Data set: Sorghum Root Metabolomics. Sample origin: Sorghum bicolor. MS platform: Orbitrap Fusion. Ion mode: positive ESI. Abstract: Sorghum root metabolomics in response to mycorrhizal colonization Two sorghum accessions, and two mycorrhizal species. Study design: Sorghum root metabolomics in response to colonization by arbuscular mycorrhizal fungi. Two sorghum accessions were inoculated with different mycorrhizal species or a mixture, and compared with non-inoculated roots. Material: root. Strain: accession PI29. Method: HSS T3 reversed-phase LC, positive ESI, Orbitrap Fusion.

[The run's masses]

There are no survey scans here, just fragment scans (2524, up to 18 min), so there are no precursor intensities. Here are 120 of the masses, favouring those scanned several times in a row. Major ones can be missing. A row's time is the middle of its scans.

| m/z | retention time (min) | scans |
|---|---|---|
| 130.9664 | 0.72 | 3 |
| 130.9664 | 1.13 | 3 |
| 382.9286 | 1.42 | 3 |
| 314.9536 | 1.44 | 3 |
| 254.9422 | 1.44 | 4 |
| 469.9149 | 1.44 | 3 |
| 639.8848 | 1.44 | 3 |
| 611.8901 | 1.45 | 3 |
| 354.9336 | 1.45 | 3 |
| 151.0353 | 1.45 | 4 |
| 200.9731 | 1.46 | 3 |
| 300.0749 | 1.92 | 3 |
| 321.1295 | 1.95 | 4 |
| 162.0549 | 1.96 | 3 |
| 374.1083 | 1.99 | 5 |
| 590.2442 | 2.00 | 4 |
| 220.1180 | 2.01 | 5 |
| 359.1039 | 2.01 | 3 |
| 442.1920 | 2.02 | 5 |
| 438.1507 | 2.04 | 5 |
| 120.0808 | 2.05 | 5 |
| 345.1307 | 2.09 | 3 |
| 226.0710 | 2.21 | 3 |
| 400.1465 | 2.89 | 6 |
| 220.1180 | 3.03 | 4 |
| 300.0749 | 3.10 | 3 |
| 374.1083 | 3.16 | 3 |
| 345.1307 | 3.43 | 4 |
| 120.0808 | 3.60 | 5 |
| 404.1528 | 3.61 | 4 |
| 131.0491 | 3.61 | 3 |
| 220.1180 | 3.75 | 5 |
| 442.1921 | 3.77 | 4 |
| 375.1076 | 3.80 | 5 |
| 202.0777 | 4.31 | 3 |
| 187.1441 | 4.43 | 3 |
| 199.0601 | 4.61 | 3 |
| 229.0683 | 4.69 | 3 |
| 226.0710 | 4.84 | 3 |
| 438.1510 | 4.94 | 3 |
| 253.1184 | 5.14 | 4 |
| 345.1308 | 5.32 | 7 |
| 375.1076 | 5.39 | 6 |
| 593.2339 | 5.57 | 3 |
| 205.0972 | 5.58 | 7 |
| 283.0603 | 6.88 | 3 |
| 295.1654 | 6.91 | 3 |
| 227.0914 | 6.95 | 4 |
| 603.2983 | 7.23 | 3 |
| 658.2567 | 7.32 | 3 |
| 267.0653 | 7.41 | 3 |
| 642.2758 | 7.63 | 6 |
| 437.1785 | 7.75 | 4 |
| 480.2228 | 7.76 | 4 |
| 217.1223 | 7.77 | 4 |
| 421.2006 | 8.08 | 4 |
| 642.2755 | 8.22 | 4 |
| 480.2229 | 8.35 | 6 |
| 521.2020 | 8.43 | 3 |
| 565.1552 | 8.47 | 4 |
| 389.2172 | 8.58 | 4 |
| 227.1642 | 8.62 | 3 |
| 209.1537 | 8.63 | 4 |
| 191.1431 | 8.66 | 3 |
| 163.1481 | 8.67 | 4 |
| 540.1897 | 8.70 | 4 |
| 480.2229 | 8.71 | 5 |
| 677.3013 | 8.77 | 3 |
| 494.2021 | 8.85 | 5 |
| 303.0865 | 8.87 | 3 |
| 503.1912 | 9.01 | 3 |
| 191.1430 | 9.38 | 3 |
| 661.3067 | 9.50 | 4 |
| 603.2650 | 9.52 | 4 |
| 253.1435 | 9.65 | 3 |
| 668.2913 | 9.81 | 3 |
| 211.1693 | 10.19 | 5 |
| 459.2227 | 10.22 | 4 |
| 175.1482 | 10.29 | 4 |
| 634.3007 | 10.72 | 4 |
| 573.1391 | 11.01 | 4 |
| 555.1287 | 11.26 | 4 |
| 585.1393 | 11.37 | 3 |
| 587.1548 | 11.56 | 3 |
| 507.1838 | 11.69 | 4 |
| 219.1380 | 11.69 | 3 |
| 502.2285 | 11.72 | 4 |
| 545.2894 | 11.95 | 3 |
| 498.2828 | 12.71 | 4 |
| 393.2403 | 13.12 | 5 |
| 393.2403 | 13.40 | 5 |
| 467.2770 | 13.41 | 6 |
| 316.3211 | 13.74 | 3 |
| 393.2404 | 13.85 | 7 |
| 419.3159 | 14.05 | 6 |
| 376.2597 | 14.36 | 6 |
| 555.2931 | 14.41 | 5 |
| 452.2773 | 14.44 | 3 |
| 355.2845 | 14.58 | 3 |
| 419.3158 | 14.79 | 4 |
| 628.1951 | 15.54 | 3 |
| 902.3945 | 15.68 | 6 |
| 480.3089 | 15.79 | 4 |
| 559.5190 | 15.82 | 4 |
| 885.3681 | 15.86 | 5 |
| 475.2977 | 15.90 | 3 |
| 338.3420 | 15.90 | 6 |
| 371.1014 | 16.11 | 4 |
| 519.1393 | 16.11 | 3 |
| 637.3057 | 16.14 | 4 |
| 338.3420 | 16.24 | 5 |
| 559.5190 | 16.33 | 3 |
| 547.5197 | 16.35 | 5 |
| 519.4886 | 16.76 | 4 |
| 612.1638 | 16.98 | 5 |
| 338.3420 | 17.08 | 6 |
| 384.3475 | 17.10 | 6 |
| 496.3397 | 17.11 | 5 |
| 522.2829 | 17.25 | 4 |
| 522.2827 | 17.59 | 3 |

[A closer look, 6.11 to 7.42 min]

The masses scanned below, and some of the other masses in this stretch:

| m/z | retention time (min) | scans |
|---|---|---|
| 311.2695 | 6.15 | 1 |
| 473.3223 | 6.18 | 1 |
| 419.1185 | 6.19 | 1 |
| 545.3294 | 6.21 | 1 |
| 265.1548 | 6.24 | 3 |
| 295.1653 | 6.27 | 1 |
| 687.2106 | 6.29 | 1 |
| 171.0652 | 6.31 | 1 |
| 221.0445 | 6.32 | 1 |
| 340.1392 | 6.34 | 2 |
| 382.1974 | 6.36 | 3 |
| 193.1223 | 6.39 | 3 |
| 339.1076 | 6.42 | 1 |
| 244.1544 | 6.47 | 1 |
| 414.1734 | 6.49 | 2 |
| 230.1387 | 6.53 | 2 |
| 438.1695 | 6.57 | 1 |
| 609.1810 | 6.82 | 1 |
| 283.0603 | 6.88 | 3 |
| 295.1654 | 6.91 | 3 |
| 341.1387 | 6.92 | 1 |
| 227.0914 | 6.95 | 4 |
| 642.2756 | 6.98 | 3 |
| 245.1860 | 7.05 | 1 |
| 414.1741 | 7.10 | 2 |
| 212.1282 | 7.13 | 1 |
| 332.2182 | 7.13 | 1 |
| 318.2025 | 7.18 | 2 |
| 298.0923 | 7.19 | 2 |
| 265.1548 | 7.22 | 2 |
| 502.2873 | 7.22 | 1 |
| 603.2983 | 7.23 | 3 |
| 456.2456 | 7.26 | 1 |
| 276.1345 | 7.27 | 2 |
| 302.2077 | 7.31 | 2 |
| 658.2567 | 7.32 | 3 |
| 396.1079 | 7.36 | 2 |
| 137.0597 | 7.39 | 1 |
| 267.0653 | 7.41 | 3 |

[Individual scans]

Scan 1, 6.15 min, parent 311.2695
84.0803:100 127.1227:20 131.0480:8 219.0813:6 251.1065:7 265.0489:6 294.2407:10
The ion is C18H35N2O2+.
Assigned peaks: 84.0803 C5H10N+ | 127.1227 C7H15N2+ | 131.0480 C9H7O+

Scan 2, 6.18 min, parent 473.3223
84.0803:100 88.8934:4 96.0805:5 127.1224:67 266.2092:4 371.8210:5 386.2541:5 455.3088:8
Best formula C24H44N2O7 as [M+H]+; not identified further.
Assigned peaks: 84.0803 C5H10N+ | 96.0805 C6H10N+ | 127.1224 C7H15N2+ | 455.3088 C24H43N2O6+ (H2O lost)

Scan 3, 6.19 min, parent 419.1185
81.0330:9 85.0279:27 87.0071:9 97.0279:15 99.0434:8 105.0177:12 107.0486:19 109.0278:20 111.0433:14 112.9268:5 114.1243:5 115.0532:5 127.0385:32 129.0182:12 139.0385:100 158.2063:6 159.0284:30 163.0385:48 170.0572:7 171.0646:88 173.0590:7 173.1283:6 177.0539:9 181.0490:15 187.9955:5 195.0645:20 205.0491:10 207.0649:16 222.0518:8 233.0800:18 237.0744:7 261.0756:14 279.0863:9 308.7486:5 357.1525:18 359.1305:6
The ion is C17H23O12+.
Assigned peaks: 81.0330 C5H5O+ | 85.0279 C4H5O2+ | 87.0071 C3H3O3+ | 97.0279 C5H5O2+ | 99.0434 C5H7O2+ | 105.0177 C3H5O4+ | 107.0486 C7H7O+ | 109.0278 C6H5O2+ | 111.0433 C6H7O2+ | 115.0532 C9H7+ | 127.0385 C6H7O3+ | 129.0182 C5H5O4+ | 139.0385 C7H7O3+ | 159.0284 C6H7O5+ | 163.0385 C9H7O3+ | 171.0646 C8H11O4+ | 173.0590 C11H9O2+ | 177.0539 C10H9O3+ | 181.0490 C9H9O4+ | 195.0645 C10H11O4+ | 205.0491 C11H9O4+ | 207.0649 C11H11O4+ | 233.0800 C13H13O4+ | 237.0744 C12H13O5+ | 261.0756 C14H13O5+ | 279.0863 C14H15O6+

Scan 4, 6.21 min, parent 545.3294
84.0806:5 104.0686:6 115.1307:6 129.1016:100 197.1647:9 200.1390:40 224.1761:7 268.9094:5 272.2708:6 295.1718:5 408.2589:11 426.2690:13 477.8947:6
Likely formula C24H44N6O8 ([M+H]+, ion C24H45N6O8+).
Assigned peaks: 84.0806 C5H10N+ | 129.1016 C6H13N2O+ | 197.1647 C11H21N2O+ | 200.1390 C9H18N3O2+ | 295.1718 C9H23N6O5+ | 426.2690 C20H36N5O5+

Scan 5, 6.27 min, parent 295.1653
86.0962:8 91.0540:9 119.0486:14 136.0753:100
H-Tyr-Leu-OH, CC(C)CC(NC(=O)C(N)Cc1ccc(O)cc1)C(=O)O or a close isomer (C15H22N2O4, [M+H]+).
Assigned peaks: 86.0962 C5H12N+ | 91.0540 C7H7+ | 119.0486 C8H7O+ | 136.0753 C8H10NO+
Chance of each structure for C15H22N2O4 [M+H]+: H-Tyr-Leu-OH, CC(C)CC(NC(=O)C(N)Cc1ccc(O)cc1)C(=O)O 40% | H-Tyr-Ile-OH, CCC(C)C(NC(=O)C(N)Cc1ccc(O)cc1)C(=O)O 9% | none of these 51%

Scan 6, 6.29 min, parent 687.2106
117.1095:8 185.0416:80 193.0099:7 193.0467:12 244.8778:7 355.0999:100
Best ion formula, uncertain: C28H40NaO18+.

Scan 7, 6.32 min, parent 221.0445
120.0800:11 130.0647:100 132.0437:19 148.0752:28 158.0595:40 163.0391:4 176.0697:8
No formula scored well. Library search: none.

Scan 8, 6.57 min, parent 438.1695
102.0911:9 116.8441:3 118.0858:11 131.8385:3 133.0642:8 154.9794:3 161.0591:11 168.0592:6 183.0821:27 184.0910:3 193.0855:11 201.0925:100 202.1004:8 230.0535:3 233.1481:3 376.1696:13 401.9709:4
Small ions: 118.0858 C5H12NO2+, 102.0911 C5H12NO+. Ranked ion formulas (unconfirmed): C20H28N3O6S+, score 0.46. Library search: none.

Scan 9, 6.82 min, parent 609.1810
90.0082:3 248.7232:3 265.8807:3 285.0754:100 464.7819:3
Likely formula C28H32O15 ([M+H]+, ion C28H33O15+).
Assigned peaks: 285.0754 C16H13O5+
Chance of each structure for C28H32O15 [M+H]+: COc1ccc(-c2coc3cc(OC4OC(COC5OC(CO)C(O)C(O)C5O)C(O)C(O)C4O)cc(O)c3c2=O)cc1 9% | COc1ccc(-c2cc(=O)c3c(O)cc(OC4OC(CO)C(O)C(O)C4OC4OC(CO)C(O)C(O)C4O)cc3o2)cc1 (in silico) 3% | none of these 88%

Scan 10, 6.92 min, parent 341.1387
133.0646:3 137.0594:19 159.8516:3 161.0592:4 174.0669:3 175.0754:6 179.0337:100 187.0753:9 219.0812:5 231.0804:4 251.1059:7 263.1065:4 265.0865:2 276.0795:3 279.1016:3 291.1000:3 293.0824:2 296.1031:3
Likely formula C20H20O5 ([M+H]+, ion C20H21O5+).
Assigned peaks: 137.0594 C8H9O2+ | 161.0592 C10H9O2+ | 175.0754 C11H11O2+ | 179.0337 C9H7O4+ | 187.0753 C12H11O2+ | 231.0804 C17H11O+ | 251.1059 C17H15O2+ (C3H6O3 lost) | 263.1065 C18H15O2+ (C2H6O3 lost)

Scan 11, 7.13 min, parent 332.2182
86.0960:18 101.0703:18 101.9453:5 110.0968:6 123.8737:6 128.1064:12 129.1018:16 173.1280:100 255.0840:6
Likely formula C15H29N3O5 ([M+H]+, ion C15H30N3O5+).
Assigned peaks: 86.0960 C5H12N+ | 101.0703 C4H9N2O+ | 110.0968 C7H12N+ | 128.1064 C7H14NO+ | 129.1018 C6H13N2O+ | 173.1280 C8H17N2O2+
Chance of each structure for C15H29N3O5 [M+H]+: Thr-Val-Leu, CC(C)CC(NC(=O)C(NC(=O)C(N)C(C)O)C(C)C)C(=O)O 21% | Thr-Val-Ile, CCC(C)C(NC(=O)C(NC(=O)C(N)C(C)O)C(C)C)C(=O)O 9% | none of these 70%

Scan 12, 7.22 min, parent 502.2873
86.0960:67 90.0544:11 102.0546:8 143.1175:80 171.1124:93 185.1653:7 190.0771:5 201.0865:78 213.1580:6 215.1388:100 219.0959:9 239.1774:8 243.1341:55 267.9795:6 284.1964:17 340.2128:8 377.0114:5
Best ion formula, uncertain: C22H40N5O8+.
Assigned peaks: 86.0960 C5H12N+ | 90.0544 C3H8NO2+ | 102.0546 C4H8NO2+ | 143.1175 C7H15N2O+ | 171.1124 C8H15N2O2+ | 201.0865 C8H13N2O4+ | 215.1388 C10H19N2O3+ | 219.0959 C8H15N2O5+ | 243.1341 C11H19N2O4+ | 284.1964 C14H26N3O3+ | 340.2128 C19H26N5O+

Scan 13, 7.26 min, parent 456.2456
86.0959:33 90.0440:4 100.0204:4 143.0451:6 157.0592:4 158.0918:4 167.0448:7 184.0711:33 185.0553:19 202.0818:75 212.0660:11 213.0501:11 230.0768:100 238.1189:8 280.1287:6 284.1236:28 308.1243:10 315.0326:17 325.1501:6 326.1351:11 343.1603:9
Small ions: 143.0451 C5H7N2O3+, 86.0959 C5H12N+. No formula scored well. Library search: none.

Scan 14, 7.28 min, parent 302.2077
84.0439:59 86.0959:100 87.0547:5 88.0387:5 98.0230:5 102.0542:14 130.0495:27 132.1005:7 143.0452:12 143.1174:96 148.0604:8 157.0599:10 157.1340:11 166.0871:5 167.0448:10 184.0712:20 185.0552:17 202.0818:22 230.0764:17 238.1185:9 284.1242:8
Likely formula C14H27N3O4 ([M+H]+, ion C14H28N3O4+).
Assigned peaks: 84.0439 C4H6NO+ | 86.0959 C5H12N+ | 87.0547 C3H7N2O+ | 88.0387 C3H6NO2+ | 98.0230 C4H4NO2+ | 102.0542 C4H8NO2+ | 130.0495 C5H8NO3+ | 132.1005 C6H14NO2+ | 143.0452 C5H7N2O3+ | 143.1174 C7H15N2O+ | 148.0604 C5H10NO4+ | 157.0599 C6H9N2O3+ | 157.1340 C8H17N2O+ | 202.0818 C7H12N3O4+
Chance of each structure for C14H27N3O4 [M+H]+: Gly-Leu-Leu, CC(C)CC(NC(=O)C(CC(C)C)NC(=O)CN)C(=O)O 13% | Gly-Ile-Ile, CCC(C)C(NC(=O)C(NC(=O)CN)C(C)CC)C(=O)O 12% | Gly-Leu-Ile, CCC(C)C(NC(=O)C(CC(C)C)NC(=O)CN)C(=O)O 9% | Gly-Ile-Leu, CCC(C)C(NC(=O)CN)C(=O)NC(CC(C)C)C(=O)O 6% | CC(C)CC(N)C(=O)NCC(=O)NC(CC(C)C)C(=O)O 5% | none of these 55%

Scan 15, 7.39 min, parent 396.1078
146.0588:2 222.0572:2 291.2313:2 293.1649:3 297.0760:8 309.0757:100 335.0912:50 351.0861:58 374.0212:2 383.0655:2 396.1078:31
Mass differences fit CH3NO to 351.0861. Ranked ion formulas (unconfirmed): C22H22NO2S2+, score 0.13. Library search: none.

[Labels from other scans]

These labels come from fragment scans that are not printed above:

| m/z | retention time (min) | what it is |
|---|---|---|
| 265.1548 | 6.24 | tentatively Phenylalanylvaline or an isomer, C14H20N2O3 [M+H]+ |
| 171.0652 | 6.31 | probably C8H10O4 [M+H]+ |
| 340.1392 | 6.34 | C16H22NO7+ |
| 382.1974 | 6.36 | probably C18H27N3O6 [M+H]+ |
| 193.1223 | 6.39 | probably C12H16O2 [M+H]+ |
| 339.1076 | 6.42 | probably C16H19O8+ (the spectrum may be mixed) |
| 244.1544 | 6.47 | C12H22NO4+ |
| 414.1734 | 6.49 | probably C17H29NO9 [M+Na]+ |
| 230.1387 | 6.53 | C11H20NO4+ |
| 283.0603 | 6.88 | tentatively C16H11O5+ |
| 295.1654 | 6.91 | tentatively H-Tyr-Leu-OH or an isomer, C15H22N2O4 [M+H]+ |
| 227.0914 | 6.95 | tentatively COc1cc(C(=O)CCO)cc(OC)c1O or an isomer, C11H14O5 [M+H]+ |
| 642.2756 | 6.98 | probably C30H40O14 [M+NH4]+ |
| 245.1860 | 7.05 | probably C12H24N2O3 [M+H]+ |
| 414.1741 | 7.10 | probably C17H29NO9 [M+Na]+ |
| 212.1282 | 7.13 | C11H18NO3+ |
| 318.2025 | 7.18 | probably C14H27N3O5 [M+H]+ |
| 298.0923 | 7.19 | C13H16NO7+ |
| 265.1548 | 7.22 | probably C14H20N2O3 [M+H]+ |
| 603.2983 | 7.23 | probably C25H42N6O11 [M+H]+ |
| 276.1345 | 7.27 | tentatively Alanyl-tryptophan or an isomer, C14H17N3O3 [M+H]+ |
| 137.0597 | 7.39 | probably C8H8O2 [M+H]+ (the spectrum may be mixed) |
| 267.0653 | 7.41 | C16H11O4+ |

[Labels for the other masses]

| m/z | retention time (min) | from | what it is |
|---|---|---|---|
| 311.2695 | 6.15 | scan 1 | C18H35N2O2+ |
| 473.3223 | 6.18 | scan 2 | probably C24H44N2O7 [M+H]+ |
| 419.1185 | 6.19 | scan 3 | C17H23O12+ |
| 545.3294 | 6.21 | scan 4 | probably C24H44N6O8 [M+H]+ |
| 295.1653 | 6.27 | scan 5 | H-Tyr-Leu-OH or an isomer, C15H22N2O4 [M+H]+ |
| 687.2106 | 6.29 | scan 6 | tentatively C28H40NaO18+ |
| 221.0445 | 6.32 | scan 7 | no label |
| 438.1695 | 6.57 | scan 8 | no label |
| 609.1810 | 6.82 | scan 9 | probably C28H32O15 [M+H]+ |
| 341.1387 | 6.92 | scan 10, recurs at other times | probably C20H20O5 [M+H]+ (perhaps background, or a peak's tail) |
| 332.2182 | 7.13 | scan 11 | probably C15H29N3O5 [M+H]+ |
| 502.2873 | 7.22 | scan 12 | tentatively C22H40N5O8+ |
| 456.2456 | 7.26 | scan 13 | no label |
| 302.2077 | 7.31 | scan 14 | probably C14H27N3O4 [M+H]+ |
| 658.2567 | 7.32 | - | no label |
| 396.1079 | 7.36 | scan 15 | no label |